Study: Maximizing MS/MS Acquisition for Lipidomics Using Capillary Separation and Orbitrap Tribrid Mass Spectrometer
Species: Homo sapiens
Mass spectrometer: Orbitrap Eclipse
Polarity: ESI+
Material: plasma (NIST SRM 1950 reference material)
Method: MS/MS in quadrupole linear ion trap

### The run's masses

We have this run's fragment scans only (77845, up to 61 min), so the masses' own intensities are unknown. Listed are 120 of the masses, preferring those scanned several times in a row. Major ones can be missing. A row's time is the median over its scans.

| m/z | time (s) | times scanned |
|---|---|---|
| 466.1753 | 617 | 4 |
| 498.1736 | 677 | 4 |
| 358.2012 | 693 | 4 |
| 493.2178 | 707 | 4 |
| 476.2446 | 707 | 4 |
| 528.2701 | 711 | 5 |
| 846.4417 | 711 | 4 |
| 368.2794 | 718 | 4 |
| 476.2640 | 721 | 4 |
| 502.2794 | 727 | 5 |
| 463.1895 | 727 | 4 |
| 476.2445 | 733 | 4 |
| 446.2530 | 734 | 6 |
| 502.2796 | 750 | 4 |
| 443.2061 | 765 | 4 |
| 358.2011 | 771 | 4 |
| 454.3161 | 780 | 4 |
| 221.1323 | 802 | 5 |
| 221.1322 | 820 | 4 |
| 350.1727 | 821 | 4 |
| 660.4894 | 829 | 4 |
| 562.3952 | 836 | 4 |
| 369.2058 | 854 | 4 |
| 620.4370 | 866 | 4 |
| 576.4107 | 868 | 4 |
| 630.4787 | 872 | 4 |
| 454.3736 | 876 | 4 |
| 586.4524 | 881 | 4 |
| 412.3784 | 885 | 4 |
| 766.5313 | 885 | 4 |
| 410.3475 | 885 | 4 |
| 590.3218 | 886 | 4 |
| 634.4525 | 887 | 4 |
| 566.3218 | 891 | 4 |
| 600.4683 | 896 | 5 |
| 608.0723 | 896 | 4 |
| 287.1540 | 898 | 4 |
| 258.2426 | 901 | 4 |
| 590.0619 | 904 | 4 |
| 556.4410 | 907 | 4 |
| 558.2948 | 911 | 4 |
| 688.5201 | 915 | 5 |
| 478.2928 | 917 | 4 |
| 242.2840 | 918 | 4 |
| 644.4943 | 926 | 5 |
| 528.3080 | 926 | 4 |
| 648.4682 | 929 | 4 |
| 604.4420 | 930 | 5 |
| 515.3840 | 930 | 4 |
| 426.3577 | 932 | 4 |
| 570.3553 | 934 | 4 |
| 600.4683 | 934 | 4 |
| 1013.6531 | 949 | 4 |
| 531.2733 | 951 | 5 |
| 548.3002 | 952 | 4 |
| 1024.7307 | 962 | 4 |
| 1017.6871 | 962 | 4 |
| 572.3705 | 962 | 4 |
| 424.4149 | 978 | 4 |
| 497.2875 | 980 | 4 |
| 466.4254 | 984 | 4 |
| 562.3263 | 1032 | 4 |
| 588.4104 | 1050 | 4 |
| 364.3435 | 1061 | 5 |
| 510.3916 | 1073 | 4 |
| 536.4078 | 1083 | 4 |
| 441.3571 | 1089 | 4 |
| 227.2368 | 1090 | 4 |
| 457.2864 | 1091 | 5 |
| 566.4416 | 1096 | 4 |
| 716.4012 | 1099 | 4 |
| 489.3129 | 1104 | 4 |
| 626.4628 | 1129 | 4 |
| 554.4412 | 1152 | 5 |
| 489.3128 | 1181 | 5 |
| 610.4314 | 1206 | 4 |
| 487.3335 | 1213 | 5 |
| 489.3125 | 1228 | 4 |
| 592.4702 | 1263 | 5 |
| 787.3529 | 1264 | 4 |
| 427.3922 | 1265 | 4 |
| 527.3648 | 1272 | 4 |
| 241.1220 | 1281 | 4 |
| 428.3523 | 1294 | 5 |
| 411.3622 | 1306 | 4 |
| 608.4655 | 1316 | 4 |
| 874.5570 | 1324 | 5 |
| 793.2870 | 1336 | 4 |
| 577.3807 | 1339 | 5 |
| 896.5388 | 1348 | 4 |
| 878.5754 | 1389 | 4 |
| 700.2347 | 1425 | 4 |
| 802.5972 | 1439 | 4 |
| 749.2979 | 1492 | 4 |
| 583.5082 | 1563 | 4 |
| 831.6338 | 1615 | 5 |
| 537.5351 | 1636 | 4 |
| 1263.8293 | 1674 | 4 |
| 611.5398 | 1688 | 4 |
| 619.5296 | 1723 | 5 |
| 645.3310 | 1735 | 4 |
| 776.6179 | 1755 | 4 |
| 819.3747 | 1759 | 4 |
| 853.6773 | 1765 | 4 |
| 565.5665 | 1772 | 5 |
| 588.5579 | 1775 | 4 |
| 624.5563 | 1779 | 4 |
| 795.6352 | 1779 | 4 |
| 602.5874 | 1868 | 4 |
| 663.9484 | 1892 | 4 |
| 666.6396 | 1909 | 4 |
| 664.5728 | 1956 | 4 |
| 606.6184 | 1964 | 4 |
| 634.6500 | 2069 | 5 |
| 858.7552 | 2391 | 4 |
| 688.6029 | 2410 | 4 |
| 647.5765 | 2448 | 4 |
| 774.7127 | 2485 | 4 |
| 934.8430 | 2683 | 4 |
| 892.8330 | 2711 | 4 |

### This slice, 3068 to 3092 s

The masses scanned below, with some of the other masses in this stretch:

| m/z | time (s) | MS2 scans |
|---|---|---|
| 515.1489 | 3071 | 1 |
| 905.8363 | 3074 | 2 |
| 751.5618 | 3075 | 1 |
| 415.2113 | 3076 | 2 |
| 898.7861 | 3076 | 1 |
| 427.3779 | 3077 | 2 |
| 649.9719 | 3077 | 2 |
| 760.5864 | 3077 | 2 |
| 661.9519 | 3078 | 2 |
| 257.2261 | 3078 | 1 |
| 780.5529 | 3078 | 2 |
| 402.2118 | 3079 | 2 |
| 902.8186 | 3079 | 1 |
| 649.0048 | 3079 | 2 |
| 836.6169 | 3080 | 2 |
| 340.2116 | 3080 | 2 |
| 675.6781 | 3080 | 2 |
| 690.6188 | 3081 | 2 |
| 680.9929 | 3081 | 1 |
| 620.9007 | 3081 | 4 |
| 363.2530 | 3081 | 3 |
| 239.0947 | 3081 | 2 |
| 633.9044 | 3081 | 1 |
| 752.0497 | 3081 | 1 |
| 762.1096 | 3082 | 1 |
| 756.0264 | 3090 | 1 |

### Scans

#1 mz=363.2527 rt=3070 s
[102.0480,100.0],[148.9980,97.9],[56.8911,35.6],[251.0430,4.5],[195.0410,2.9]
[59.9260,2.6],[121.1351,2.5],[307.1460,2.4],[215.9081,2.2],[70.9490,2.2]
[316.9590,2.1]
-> Best ion formula, uncertain: C22H35O4+. A better scan would help confirm this. Much of the strong signal is not assigned to this ion.

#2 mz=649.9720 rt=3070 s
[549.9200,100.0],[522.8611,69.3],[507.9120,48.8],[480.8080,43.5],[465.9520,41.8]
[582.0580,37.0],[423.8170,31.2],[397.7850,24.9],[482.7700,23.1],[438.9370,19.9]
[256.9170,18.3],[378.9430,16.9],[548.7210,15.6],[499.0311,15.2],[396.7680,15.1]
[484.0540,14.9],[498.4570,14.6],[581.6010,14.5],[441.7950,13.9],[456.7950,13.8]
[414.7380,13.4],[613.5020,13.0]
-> Likely inorganic or metal-containing ion.

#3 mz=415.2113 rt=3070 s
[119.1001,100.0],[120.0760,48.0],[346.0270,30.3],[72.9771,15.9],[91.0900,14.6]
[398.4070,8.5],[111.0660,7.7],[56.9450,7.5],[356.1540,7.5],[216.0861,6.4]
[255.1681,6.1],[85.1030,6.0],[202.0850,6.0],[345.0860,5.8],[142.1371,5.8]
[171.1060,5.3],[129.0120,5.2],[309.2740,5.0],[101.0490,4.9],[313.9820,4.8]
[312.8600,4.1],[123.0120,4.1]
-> Best ion formula, uncertain: C24H31O6+. A better scan would help confirm this. Much of the strong signal is not assigned to this ion.

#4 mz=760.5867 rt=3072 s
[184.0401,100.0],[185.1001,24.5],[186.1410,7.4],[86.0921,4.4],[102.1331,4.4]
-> The ion is C42H83NO8P+. A better scan would help confirm this.

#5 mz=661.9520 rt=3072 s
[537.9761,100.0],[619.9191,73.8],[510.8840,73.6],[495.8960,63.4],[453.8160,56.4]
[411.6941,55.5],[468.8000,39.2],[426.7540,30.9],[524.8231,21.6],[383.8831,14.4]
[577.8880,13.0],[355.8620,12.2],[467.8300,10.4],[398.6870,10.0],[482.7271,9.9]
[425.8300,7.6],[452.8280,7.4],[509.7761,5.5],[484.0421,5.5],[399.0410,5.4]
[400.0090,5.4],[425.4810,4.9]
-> Likely inorganic or metal-containing ion.

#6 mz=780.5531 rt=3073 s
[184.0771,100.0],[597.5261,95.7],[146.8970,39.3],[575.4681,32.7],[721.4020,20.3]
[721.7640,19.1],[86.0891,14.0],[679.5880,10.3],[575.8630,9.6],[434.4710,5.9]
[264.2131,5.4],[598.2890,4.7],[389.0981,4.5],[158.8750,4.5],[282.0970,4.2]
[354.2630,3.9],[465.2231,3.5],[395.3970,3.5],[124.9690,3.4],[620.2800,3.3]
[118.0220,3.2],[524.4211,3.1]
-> Best ion formula, uncertain: C44H79NO8P+.

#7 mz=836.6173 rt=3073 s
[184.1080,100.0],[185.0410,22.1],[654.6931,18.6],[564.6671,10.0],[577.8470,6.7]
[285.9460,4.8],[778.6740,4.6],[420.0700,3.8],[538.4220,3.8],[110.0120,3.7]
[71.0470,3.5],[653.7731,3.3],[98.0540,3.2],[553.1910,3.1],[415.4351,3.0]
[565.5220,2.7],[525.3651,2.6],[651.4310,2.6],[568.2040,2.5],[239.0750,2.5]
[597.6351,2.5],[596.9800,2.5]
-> Best ion formula, uncertain: C48H87NO8P+.

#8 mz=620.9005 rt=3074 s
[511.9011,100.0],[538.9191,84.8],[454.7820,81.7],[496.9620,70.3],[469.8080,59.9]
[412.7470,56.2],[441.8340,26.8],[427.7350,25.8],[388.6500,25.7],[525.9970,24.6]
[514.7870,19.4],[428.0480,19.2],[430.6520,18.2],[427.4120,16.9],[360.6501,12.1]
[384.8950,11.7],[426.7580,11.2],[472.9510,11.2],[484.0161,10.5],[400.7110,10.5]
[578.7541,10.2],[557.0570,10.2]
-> Likely inorganic or metal-containing ion.

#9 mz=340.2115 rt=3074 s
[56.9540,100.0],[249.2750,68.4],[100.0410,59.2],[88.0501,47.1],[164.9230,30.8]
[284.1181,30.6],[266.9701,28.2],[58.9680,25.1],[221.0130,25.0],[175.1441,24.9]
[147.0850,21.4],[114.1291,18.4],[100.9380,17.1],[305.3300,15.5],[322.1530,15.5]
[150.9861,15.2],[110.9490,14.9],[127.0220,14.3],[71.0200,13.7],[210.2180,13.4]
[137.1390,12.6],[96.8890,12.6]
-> Best ion formula, uncertain: C18H30NO5+. A better scan would help confirm this.

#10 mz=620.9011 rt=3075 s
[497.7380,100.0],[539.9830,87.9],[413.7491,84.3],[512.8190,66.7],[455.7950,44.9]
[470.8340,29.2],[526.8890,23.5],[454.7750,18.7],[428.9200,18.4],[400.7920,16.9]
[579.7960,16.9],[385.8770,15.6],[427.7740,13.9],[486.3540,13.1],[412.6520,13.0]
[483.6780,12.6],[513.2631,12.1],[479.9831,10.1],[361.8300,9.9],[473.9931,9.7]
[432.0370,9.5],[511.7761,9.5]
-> Likely inorganic or metal-containing ion.

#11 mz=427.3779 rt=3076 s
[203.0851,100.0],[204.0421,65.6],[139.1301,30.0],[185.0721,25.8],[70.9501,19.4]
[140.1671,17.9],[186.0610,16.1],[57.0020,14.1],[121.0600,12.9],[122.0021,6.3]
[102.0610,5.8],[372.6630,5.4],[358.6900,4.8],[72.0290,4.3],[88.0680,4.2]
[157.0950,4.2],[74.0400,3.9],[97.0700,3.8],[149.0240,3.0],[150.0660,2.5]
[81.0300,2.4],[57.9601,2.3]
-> Best ion formula, uncertain: C26H51O4+.

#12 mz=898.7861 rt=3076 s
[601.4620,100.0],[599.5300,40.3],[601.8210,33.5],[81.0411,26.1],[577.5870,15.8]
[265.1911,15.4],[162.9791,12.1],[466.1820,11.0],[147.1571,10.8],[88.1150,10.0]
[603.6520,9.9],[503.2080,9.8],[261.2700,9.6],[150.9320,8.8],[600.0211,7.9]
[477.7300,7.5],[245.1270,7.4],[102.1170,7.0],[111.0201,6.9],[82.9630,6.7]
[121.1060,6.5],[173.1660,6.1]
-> Best ion formula, uncertain: C57H104NO6+. Much of the strong signal is not assigned to this ion.

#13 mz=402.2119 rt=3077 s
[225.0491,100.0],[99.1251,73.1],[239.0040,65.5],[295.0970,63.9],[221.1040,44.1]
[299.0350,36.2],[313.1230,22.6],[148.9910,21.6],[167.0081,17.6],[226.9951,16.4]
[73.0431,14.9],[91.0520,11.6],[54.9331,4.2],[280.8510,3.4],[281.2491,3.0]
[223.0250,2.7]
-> Likely siloxane background ion. A better scan would help confirm this.

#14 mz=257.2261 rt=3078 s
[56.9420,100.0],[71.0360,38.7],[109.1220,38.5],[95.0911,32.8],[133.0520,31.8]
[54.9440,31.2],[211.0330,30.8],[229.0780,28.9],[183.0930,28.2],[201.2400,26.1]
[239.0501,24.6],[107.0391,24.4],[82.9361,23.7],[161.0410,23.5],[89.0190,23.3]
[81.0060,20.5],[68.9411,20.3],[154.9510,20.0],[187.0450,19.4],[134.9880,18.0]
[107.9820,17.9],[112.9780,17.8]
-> No formula scored well. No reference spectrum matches.

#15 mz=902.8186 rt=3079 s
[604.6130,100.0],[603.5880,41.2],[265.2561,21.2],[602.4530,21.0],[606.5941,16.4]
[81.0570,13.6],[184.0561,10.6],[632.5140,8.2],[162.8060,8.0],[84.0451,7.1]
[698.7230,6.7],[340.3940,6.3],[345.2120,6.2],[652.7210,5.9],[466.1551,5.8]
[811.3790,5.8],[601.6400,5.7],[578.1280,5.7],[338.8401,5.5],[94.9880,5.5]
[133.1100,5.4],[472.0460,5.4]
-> Best ion formula, uncertain: C57H108NO6+.
Assigned peaks: 340.3940 C23H50N+

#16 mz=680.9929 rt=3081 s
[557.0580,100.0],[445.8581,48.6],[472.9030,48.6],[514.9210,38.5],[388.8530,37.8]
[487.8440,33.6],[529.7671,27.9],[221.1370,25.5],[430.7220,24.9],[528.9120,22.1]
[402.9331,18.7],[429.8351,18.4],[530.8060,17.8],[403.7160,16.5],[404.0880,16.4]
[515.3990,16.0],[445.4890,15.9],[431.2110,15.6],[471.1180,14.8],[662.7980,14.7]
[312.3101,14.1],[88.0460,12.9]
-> Likely inorganic or metal-containing ion.

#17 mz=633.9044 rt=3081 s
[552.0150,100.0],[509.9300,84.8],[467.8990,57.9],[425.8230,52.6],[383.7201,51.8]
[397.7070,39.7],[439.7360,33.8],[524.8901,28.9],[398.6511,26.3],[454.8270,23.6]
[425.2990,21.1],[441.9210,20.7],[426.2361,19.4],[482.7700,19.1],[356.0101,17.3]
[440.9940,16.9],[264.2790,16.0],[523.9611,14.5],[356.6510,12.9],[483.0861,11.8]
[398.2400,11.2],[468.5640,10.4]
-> Likely inorganic or metal-containing ion.

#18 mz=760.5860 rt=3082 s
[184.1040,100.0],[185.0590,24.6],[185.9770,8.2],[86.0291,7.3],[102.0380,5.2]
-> The ion is C42H83NO8P+. A better scan would help confirm this. Much of the strong signal is not assigned to this ion.

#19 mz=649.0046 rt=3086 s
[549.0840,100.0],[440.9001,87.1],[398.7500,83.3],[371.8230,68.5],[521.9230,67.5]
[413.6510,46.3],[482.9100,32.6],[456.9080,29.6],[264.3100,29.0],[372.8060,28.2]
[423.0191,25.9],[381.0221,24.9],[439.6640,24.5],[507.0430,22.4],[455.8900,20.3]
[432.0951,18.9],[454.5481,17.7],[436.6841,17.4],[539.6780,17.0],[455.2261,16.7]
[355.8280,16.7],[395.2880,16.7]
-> Likely inorganic or metal-containing ion.

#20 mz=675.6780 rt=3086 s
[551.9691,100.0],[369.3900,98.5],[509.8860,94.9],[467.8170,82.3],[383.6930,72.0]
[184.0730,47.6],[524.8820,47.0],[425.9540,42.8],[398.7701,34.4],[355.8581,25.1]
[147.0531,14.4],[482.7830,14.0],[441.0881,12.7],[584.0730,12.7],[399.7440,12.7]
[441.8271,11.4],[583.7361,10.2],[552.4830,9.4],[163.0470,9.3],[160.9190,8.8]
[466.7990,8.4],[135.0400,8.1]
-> Likely inorganic or metal-containing ion.

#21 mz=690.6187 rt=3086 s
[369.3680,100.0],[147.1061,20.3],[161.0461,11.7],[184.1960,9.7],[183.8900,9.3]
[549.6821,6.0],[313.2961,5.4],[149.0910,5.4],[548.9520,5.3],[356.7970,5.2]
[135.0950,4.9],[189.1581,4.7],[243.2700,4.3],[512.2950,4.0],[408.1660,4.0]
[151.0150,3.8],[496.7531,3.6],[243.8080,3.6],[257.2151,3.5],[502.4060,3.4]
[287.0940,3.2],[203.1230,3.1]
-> Best ion formula, uncertain: C47H80NO2+. A better scan would help confirm this. Much of the strong signal is not assigned to this ion.

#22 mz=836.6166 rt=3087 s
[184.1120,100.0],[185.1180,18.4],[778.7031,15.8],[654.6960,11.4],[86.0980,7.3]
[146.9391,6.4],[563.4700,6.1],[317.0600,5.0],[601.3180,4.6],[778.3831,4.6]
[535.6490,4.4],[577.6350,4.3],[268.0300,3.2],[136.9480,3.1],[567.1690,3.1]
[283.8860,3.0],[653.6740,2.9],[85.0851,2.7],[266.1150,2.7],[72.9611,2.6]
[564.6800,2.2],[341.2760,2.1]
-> Best ion formula, uncertain: C48H87NO8P+.
Assigned peaks: 184.1120 C13H14N+

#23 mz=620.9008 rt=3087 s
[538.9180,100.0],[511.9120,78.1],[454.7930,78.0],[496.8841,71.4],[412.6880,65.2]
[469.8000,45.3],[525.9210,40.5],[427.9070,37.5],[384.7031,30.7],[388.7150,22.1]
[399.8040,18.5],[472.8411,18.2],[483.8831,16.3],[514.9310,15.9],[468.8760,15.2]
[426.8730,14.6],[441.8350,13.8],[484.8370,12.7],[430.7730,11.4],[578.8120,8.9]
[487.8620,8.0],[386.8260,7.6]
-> Likely inorganic or metal-containing ion.

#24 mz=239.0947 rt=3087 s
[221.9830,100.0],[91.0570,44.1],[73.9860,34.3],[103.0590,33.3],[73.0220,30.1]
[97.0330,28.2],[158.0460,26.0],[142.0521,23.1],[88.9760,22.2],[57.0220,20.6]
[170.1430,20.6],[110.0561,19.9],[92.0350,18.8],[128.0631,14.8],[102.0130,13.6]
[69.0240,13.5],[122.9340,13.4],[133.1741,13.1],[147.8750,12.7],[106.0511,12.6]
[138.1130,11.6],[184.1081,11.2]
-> No formula scored well. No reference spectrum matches.

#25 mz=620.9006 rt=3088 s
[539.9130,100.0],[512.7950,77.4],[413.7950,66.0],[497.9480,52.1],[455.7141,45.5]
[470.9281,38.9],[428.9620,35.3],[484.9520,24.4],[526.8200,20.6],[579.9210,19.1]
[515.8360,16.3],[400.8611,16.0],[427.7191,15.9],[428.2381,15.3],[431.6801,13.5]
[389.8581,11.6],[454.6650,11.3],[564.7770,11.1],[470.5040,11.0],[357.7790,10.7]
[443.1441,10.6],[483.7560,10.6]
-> Likely inorganic or metal-containing ion.

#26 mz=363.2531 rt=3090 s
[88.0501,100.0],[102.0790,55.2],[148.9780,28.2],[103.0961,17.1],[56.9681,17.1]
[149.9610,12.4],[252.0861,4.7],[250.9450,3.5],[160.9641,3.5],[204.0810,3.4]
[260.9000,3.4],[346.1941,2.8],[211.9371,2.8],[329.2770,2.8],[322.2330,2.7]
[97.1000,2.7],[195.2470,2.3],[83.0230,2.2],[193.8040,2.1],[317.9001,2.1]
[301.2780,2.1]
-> Best ion formula, uncertain: C22H35O4+. A better scan would help confirm this. Much of the strong signal is not assigned to this ion.

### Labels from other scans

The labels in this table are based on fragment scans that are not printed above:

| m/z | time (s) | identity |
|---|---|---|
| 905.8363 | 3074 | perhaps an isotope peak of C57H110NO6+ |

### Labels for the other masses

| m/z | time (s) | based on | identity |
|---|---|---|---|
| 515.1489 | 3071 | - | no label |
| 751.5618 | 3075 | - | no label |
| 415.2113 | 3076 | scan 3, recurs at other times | tentatively C24H31O6+ (the spectrum may be mixed) (perhaps background, or a peak's tail) |
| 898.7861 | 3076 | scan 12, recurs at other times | tentatively C57H104NO6+ (the spectrum may be mixed) (perhaps background, or a peak's tail) |
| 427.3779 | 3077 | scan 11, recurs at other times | tentatively C26H51O4+ (perhaps background, or a peak's tail) |
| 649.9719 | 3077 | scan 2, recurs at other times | probably an inorganic or metal-containing ion (perhaps background, or a peak's tail) |
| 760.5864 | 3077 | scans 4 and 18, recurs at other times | probably C42H83NO8P+ (perhaps background, or a peak's tail) |
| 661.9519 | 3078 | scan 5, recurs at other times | probably an inorganic or metal-containing ion (perhaps background, or a peak's tail) |
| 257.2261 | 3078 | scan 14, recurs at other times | no label (perhaps background, or a peak's tail) |
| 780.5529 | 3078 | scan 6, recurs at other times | tentatively C44H79NO8P+ (perhaps background, or a peak's tail) |
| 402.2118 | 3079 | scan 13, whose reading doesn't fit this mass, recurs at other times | no label (perhaps background, or a peak's tail) |
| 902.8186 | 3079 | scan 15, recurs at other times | tentatively C57H108NO6+ (perhaps background, or a peak's tail) |
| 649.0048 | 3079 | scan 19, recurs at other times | probably an inorganic or metal-containing ion (perhaps background, or a peak's tail) |
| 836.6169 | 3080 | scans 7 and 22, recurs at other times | tentatively C48H87NO8P+ (perhaps background, or a peak's tail) |
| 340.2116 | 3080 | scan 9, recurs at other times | tentatively C18H30NO5+ (perhaps background, or a peak's tail) |
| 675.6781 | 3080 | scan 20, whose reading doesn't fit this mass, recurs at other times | no label (perhaps background, or a peak's tail) |
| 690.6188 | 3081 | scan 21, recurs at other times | tentatively C47H80NO2+ (the spectrum may be mixed) (perhaps background, or a peak's tail) |
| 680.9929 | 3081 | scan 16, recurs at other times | probably an inorganic or metal-containing ion (perhaps background, or a peak's tail) |
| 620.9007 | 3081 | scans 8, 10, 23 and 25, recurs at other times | probably an inorganic or metal-containing ion (perhaps background, or a peak's tail) |
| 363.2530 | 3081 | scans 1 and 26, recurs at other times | tentatively C22H35O4+ (the spectrum may be mixed) (perhaps background, or a peak's tail) |
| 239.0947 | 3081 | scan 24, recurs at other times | no label (perhaps background, or a peak's tail) |
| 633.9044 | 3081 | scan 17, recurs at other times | probably an inorganic or metal-containing ion (perhaps background, or a peak's tail) |
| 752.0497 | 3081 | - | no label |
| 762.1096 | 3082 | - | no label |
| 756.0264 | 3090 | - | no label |